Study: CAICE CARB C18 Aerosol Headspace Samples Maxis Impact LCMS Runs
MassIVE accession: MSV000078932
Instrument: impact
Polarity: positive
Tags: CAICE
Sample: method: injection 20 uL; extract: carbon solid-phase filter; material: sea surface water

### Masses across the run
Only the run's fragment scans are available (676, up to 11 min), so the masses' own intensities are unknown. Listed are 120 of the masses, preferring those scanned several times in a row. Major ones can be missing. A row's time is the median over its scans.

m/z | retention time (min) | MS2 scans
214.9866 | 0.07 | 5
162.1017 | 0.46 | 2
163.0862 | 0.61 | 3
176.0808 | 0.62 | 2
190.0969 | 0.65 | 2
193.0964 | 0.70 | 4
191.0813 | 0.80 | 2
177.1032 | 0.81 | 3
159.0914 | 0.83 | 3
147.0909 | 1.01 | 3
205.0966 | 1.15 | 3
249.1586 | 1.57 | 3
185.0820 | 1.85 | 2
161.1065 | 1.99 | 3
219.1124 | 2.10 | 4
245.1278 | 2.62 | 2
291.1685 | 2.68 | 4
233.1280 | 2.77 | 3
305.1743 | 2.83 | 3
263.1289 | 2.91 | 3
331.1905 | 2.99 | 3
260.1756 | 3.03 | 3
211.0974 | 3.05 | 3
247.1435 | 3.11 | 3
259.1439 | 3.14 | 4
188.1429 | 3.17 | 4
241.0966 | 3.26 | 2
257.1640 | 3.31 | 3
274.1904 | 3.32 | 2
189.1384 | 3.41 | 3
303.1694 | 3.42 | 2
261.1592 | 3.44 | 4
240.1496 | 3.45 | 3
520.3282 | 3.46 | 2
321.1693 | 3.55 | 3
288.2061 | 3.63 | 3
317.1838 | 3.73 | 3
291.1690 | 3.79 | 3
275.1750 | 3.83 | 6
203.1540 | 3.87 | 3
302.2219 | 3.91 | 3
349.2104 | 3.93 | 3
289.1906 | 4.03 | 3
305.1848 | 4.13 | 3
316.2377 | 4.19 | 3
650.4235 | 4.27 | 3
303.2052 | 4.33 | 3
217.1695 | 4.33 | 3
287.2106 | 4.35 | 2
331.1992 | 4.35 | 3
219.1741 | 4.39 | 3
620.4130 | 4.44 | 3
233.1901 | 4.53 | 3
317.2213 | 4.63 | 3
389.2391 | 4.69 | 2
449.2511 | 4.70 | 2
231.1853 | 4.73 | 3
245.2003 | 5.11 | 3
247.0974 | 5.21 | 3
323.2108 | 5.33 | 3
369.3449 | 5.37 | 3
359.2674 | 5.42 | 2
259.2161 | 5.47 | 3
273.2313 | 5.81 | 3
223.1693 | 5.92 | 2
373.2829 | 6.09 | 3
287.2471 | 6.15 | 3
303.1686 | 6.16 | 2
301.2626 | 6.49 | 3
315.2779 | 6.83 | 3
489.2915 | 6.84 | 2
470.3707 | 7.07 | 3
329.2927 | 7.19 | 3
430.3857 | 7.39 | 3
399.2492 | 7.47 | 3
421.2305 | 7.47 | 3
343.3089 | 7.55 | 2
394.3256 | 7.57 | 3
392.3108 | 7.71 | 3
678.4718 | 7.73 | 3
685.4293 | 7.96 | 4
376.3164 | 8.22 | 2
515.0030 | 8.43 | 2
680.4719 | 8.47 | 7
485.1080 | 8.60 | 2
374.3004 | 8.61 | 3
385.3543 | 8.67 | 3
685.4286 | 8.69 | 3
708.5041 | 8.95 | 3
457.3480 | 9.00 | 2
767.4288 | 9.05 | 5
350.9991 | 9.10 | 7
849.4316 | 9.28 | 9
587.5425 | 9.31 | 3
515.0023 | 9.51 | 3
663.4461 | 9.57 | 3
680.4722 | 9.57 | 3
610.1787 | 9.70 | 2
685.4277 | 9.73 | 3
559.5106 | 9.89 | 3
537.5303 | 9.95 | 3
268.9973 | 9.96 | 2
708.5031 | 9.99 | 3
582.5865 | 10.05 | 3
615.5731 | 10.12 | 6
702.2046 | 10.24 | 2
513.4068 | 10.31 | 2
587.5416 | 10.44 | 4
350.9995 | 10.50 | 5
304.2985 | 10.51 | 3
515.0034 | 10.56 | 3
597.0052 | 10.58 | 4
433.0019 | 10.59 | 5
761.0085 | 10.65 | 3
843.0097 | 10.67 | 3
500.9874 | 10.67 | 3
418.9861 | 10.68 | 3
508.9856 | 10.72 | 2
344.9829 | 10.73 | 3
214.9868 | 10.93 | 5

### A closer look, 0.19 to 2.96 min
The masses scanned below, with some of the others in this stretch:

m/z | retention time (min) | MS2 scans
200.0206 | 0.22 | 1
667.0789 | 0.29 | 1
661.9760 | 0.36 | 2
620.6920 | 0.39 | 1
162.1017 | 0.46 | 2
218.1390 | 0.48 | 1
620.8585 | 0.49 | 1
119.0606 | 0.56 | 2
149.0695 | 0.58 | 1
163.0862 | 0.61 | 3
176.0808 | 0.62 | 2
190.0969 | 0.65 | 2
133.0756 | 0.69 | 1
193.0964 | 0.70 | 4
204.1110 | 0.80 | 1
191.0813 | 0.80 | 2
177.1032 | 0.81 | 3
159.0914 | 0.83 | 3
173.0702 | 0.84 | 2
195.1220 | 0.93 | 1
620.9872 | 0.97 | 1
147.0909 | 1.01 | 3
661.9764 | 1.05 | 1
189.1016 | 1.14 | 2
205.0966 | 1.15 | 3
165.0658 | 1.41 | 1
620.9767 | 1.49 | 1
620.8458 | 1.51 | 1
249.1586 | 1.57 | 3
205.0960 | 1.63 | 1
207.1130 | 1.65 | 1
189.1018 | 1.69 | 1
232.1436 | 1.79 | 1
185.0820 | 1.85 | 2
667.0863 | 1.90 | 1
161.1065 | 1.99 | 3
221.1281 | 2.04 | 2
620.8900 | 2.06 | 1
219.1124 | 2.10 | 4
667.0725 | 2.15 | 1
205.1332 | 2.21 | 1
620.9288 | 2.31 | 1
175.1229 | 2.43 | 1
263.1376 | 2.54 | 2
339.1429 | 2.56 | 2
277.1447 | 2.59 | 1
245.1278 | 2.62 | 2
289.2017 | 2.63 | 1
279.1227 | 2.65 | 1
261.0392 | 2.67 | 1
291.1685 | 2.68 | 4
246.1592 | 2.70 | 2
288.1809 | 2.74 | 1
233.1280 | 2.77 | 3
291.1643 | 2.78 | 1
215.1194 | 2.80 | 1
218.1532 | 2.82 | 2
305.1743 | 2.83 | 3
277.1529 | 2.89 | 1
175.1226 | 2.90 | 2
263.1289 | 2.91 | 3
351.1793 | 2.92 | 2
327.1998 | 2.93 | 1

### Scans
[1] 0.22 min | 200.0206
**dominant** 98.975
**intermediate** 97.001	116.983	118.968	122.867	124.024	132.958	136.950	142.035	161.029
Candidate ion formulas, none certain: C4H10NO6S+, score 0.30.

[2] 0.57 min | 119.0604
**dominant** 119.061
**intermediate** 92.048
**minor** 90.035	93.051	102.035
Likely formula C7H6N2 ([M+H]+, ion C7H7N2+). Estimated probability 0.99.
Possible structures for C7H6N2 [M+H]+ (probability): 4-Aminobenzonitrile, N#Cc1ccc(N)cc1 (0.07); 3-Aminobenzonitril, N#Cc1cccc(N)c1 (0.04); something else (0.89)

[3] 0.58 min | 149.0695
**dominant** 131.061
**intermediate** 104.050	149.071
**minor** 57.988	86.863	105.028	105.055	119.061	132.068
Neutral losses: H2O to 131.061, CH3NO to 104.050. Likely formula C8H8N2O ([M+H]+, ion C8H9N2O+). This scan alone may not settle the call. Estimated probability 0.79.
Possible structures for C8H8N2O [M+H]+ (probability): 1H-benzimidazol-2-ylmethanol, OCc1nc2ccccc2[nH]1 (0.20); something else (0.80)

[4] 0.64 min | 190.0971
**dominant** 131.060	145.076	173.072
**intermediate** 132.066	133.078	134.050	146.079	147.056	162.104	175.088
Assigned product ions: 173.072 C10H9N2O+, 147.056 C8H7N2O+, 145.076 C9H9N2+, 131.060 C8H7N2+. Likely formula C10H11N3O ([M+H]+, ion C10H12N3O+). Estimated probability 0.91.

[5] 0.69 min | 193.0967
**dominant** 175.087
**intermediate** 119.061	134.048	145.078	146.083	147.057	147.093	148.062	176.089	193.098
Assigned product ions: 175.087 C10H11N2O+, 147.093 C9H11N2+, 147.057 C8H7N2O+, 145.078 C9H9N2+, 119.061 C7H7N2+. Likely formula C10H12N2O2 ([M+H]+, ion C10H13N2O2+). Estimated probability 0.86.

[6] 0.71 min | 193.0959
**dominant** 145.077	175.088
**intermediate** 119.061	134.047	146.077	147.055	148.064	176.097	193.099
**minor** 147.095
Neutral losses: C2H6O to 147.055. Fragments: 175.088 C10H11N2O+, 147.055 C8H7N2O+, 145.077 C9H9N2+, 119.061 C7H7N2+. Likely formula C10H12N2O2 ([M+H]+, ion C10H13N2O2+). Estimated probability 0.89.
Possible structures for C10H12N2O2 [M+H]+ (probability): 1-(6-methoxy-1H-benzimidazol-2-yl)ethanol, COc1ccc2nc(C(C)O)[nH]c2c1 (0.10); CC(O)c1nc2c(O)cccc2n1C (in silico) (0.05); OCCCc1nc2cccc(O)c2[nH]1 (in silico) (0.04); something else (0.81)

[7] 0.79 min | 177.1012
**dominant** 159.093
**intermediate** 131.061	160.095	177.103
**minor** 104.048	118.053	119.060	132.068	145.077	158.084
Assigned product ions: 159.093 C10H11N2+, 131.061 C8H7N2+. Likely formula C10H12N2O ([M+H]+, ion C10H13N2O+). Estimated probability 0.90.
Possible structures for C10H12N2O [M+H]+ (probability): 3-(1H-benzimidazol-2-yl)propan-1-ol, OCCCc1nc2ccccc2[nH]1 (0.45); something else (0.55)

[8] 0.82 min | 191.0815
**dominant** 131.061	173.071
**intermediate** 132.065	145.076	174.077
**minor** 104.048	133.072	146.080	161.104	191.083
Assigned product ions: 173.071 C10H9N2O+, 145.076 C9H9N2+, 131.061 C8H7N2+, 104.048 C7H6N+. Procodazole, C10H10N2O2, [M+H]+, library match (level 2). SMILES O=C(O)CCc1nc2ccccc2[nH]1. Class: Benzimidazoles.

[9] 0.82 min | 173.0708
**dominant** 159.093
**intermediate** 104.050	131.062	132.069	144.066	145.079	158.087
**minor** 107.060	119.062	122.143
Comes out with scan 8, and together they fit one molecule, C10H10N2O2, as [M+H]+ there and [M+H-H2O]+ here. So this ion is probably C10H9N2O+.

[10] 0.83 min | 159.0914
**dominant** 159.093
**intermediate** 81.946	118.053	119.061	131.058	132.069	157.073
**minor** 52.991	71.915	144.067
Comes out with scan 7, and together they fit one molecule, C10H12N2O, as [M+H]+ there and [M+H-H2O]+ here. That would make the ion C10H11N2+.

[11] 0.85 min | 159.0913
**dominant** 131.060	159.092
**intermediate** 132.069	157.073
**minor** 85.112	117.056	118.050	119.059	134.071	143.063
Appears at about the same time as scan 7, and together they fit one molecule, C10H12N2O, as [M+H]+ there and [M+H-H2O]+ here. The ion is then C10H11N2+.

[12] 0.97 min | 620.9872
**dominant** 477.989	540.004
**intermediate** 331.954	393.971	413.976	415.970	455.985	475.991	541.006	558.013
Likely inorganic or metal-containing ion. Estimated probability 0.80.

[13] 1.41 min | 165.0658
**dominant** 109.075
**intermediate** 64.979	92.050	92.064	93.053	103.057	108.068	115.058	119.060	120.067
Likely formula C8H8N2O2 ([M+H]+, ion C8H9N2O2+). Estimated probability 0.92.
Possible structures for C8H8N2O2 [M+H]+ (probability): N-(2-formamidophenyl)formamide, O=CNc1ccccc1NC=O (0.30); Nc1ccccc1NC(=O)C=O (in silico) (0.07); 3-hydroxy-3,4-dihydro-1H-quinoxalin-2-one, O=C1Nc2ccccc2NC1O (0.03); something else (0.60)

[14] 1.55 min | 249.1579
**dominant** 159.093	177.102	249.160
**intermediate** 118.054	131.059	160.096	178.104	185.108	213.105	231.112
Best ion formula, uncertain: C14H21N2O2+. Estimated probability 0.58.

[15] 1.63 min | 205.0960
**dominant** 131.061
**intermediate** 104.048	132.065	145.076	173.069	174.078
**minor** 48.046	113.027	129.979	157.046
Fragment formulas: 173.069 C10H9N2O+, 145.076 C9H9N2+, 131.061 C8H7N2+, 104.048 C7H6N+. Likely formula C11H12N2O2 ([M+H]+, ion C11H13N2O2+). Estimated probability 0.95.

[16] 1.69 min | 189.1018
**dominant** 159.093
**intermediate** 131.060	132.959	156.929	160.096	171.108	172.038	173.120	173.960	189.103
Neutral losses: CH2O to 159.093. Best ion formula, uncertain: C11H13N2O+. Another ion of the same compound would help confirm this. Estimated probability 0.68.

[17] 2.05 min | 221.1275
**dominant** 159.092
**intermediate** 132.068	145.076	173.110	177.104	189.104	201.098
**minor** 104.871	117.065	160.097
Neutral losses: CH4O to 189.104. Fragment formulas: 189.104 C11H13N2O+, 177.104 C10H13N2O+, 159.092 C10H11N2+. Likely formula C12H16N2O2 ([M+H]+, ion C12H17N2O2+). Estimated probability 0.80.

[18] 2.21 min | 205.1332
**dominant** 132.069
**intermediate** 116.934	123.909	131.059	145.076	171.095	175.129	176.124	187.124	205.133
Peaks explained: 187.124 C12H15N2+, 145.076 C9H9N2+. Likely formula C12H16N2O ([M+H]+, ion C12H17N2O+). Estimated probability 0.92.
Possible structures for C12H16N2O [M+H]+ (probability): CC(CO)CCc1nc2ccccc2[nH]1 (in silico) (0.08); 5-(1H-benzimidazol-2-yl)pentan-1-ol, OCCCCCc1nc2ccccc2[nH]1 (0.05); 5-(1H-benzimidazol-2-yl)pentan-2-ol, CC(O)CCCc1nc2ccccc2[nH]1 (0.03); something else (0.84)

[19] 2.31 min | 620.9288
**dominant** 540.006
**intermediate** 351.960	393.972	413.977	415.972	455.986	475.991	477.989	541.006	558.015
Likely inorganic or metal-containing ion. Estimated probability 0.80.

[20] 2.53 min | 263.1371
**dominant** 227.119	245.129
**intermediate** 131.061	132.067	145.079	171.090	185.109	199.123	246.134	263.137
Peaks explained: 245.129 C14H17N2O2+, 227.119 C14H15N2O+, 199.123 C13H15N2+, 131.061 C8H7N2+. Best ion formula, uncertain: C14H19N2O3+. Estimated probability 0.61.

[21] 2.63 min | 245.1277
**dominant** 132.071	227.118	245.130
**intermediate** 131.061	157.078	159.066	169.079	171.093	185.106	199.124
Neutral losses: H2O to 227.118, CH2O2 to 199.124, C2H4O2 to 185.106. Fragment formulas: 227.118 C14H15N2O+, 199.124 C13H15N2+. Likely formula C14H16N2O2 ([M+H]+, ion C14H17N2O2+).

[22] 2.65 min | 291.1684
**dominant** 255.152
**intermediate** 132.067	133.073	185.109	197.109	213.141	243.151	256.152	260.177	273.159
Assigned product ions: 273.159 C16H21N2O2+, 255.152 C16H19N2O+, 243.151 C15H19N2O+. Likely formula C16H22N2O3 ([M+H]+, ion C16H23N2O3+). Estimated probability 0.80.

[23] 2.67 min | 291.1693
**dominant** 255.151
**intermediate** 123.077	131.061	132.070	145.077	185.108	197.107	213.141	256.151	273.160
Likely formula C16H22N2O3 ([M+H]+, ion C16H23N2O3+). Estimated probability 0.83.

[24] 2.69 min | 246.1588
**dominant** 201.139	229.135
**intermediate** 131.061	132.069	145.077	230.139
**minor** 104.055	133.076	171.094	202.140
Peaks explained: 229.135 C14H17N2O+, 201.139 C13H17N2+. Best ion formula, uncertain: C14H20N3O+. Estimated probability 0.72.
Possible structures for C14H19N3O [M+H]+ (probability): NC(=O)CCCCCCc1nc2ccccc2[nH]1 (in silico) (0.15); something else (0.85)

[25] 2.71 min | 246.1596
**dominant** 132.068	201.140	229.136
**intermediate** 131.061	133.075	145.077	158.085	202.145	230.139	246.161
Fragment formulas: 229.136 C14H17N2O+, 201.140 C13H17N2+, 145.077 C9H9N2+. Best ion formula, uncertain: C14H20N3O+. Estimated probability 0.69.

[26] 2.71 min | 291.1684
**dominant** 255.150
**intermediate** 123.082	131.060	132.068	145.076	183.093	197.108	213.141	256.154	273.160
Fragment formulas: 273.160 C16H21N2O2+, 255.150 C16H19N2O+, 145.076 C9H9N2+. Likely formula C16H22N2O3 ([M+H]+, ion C16H23N2O3+). Estimated probability 0.85.

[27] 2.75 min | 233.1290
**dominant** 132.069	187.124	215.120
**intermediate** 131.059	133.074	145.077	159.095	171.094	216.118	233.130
Peaks explained: 215.120 C13H15N2O+, 187.124 C12H15N2+. Likely formula C13H16N2O2 ([M+H]+, ion C13H17N2O2+). Estimated probability 0.98. Likely class: Benzimidazoles.
Possible structures for C13H16N2O2 [M+H]+ (probability): Pirmagrel, O=C(O)CCCCCc1cccc2cncn12 (0.29); 4-(1H-benzimidazol-2-yl)-3,3-dimethylbutanoic acid, CC(C)(CC(=O)O)Cc1nc2ccccc2[nH]1 (0.06); 6-(1H-benzimidazol-2-yl)hexanoic acid, O=C(O)CCCCCc1nc2ccccc2[nH]1 (0.06); something else (0.59)

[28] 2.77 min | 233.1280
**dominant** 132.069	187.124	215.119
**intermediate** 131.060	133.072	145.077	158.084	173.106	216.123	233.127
Peaks explained: 215.119 C13H15N2O+, 187.124 C12H15N2+, 173.106 C11H13N2+, 145.077 C9H9N2+, 131.060 C8H7N2+. Likely formula C13H16N2O2 ([M+H]+, ion C13H17N2O2+). Estimated probability 0.99. Likely class: Benzimidazoles.
Possible structures for C13H16N2O2 [M+H]+ (probability): Pirmagrel, O=C(O)CCCCCc1cccc2cncn12 (0.29); 4-(1H-benzimidazol-2-yl)-3,3-dimethylbutanoic acid, CC(C)(CC(=O)O)Cc1nc2ccccc2[nH]1 (0.06); 6-(1H-benzimidazol-2-yl)hexanoic acid, O=C(O)CCCCCc1nc2ccccc2[nH]1 (0.06); something else (0.59)

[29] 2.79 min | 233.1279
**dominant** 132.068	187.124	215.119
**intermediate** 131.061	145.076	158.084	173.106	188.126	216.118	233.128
Peaks explained: 215.119 C13H15N2O+, 187.124 C12H15N2+. Likely formula C13H16N2O2 ([M+H]+, ion C13H17N2O2+). Estimated probability 0.97. Likely class: Benzimidazoles.
Possible structures for C13H16N2O2 [M+H]+ (probability): Pirmagrel, O=C(O)CCCCCc1cccc2cncn12 (0.29); 4-(1H-benzimidazol-2-yl)-3,3-dimethylbutanoic acid, CC(C)(CC(=O)O)Cc1nc2ccccc2[nH]1 (0.06); 6-(1H-benzimidazol-2-yl)hexanoic acid, O=C(O)CCCCCc1nc2ccccc2[nH]1 (0.06); something else (0.59)

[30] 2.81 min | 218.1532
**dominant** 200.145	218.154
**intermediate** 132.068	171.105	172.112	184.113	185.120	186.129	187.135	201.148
Fragments: 200.145 C14H18N+, 186.129 C13H16N+, 184.113 C13H14N+, 172.112 C12H14N+. Likely formula C14H19NO ([M+H]+, ion C14H20NO+). Estimated probability 0.94.

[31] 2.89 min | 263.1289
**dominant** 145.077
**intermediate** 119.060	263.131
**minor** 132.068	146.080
Assigned product ions: 145.077 C9H9N2+, 119.060 C7H7N2+. Likely formula C16H14N4 ([M+H]+, ion C16H15N4+). Estimated probability 0.98. Likely class: Benzimidazoles.
Possible structures for C16H14N4 [M+H]+ (probability): 2-[2-(1H-benzimidazol-2-yl)ethyl]-1H-benzimidazole, c1ccc2[nH]c(CCc3nc4ccccc4[nH]3)nc2c1 (0.31); something else (0.69)

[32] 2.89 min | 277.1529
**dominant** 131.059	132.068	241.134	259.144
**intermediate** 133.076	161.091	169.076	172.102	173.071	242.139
Assigned product ions: 259.144 C15H19N2O2+, 241.134 C15H17N2O+, 173.071 C10H9N2O+, 131.059 C8H7N2+. Best ion formula, uncertain: C15H21N2O3+. Estimated probability 0.63.

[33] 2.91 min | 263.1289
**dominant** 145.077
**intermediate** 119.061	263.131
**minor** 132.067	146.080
Assigned ions: 145.077 C9H9N2+, 119.061 C7H7N2+. Likely formula C16H14N4 ([M+H]+, ion C16H15N4+). Estimated probability 0.98. Likely class: Benzimidazoles.
Possible structures for C16H14N4 [M+H]+ (probability): 2-[2-(1H-benzimidazol-2-yl)ethyl]-1H-benzimidazole, c1ccc2[nH]c(CCc3nc4ccccc4[nH]3)nc2c1 (0.31); something else (0.69)

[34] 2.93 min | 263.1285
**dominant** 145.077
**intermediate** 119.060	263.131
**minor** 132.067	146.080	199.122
Assigned ions: 145.077 C9H9N2+, 119.060 C7H7N2+. Likely formula C16H14N4 ([M+H]+, ion C16H15N4+). Estimated probability 0.98. Likely class: Benzimidazoles.
Possible structures for C16H14N4 [M+H]+ (probability): 2-[2-(1H-benzimidazol-2-yl)ethyl]-1H-benzimidazole, c1ccc2[nH]c(CCc3nc4ccccc4[nH]3)nc2c1 (0.31); something else (0.69)

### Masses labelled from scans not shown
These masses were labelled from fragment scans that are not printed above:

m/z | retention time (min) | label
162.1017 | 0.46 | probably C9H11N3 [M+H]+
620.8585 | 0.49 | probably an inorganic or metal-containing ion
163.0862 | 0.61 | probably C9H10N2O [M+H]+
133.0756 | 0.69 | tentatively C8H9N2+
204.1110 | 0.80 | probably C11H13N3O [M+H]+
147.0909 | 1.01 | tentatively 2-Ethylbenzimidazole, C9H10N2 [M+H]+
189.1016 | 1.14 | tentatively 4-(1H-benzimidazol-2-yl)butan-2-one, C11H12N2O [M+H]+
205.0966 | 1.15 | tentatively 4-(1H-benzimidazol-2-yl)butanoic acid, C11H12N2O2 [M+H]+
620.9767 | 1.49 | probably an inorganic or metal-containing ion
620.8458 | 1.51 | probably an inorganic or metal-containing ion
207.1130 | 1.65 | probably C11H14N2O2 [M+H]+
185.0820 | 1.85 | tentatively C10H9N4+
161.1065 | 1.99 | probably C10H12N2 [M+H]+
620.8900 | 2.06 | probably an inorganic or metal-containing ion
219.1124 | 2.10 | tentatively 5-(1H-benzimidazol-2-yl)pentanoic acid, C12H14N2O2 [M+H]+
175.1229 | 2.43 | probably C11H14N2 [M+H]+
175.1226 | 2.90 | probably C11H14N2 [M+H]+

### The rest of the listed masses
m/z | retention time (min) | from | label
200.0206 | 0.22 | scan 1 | unknown
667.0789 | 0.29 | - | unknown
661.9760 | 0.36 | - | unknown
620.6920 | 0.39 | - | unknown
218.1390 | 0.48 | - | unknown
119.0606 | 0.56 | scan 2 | probably C7H6N2 [M+H]+
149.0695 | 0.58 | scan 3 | probably C8H8N2O [M+H]+
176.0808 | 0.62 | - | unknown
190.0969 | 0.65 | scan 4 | probably C10H11N3O [M+H]+
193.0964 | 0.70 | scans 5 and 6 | probably C10H12N2O2 [M+H]+
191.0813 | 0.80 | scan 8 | putatively Procodazole, C10H10N2O2 [M+H]+
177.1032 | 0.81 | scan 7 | probably C10H12N2O [M+H]+
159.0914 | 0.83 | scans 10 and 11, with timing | probably [M+H-H2O]+ of the molecule that gives 177.1032 (C10H12N2O)
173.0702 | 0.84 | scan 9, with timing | probably [M+H-H2O]+ of the molecule that gives 191.0813 (putatively Procodazole)
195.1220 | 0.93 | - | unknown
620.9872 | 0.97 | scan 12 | probably an inorganic or metal-containing ion
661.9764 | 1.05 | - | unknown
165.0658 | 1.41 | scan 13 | probably C8H8N2O2 [M+H]+
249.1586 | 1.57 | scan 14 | tentatively C14H21N2O2+
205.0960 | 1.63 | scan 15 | probably C11H12N2O2 [M+H]+
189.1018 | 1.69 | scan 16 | tentatively C11H13N2O+
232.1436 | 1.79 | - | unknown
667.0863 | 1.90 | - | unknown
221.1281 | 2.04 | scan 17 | probably C12H16N2O2 [M+H]+
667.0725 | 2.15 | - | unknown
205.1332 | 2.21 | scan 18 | probably C12H16N2O [M+H]+
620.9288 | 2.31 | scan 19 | probably an inorganic or metal-containing ion
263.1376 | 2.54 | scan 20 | tentatively C14H19N2O3+
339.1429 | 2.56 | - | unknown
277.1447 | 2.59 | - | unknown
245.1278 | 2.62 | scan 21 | probably C14H16N2O2 [M+H]+
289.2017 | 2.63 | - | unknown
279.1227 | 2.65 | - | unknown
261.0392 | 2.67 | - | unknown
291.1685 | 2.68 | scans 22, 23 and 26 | probably C16H22N2O3 [M+H]+
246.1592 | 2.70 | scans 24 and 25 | tentatively C14H20N3O+
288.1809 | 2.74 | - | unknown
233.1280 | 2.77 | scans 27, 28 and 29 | probably C13H16N2O2 [M+H]+
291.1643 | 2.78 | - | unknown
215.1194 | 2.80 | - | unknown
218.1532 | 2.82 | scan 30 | probably C14H19NO [M+H]+
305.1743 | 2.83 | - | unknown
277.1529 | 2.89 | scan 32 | tentatively C15H21N2O3+
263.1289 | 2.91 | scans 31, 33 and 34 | probably C16H14N4 [M+H]+
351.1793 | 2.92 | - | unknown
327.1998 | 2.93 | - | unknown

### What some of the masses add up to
- At 0.80 min, 2 masses probably come from one molecule, putatively Procodazole (C10H10N2O2): 191.0813 [M+H]+ and 173.0702 [M+H-H2O]+.
- At 0.81 min, 2 masses probably come from one molecule, C10H12N2O: 177.1032 [M+H]+ and 159.0914 [M+H-H2O]+.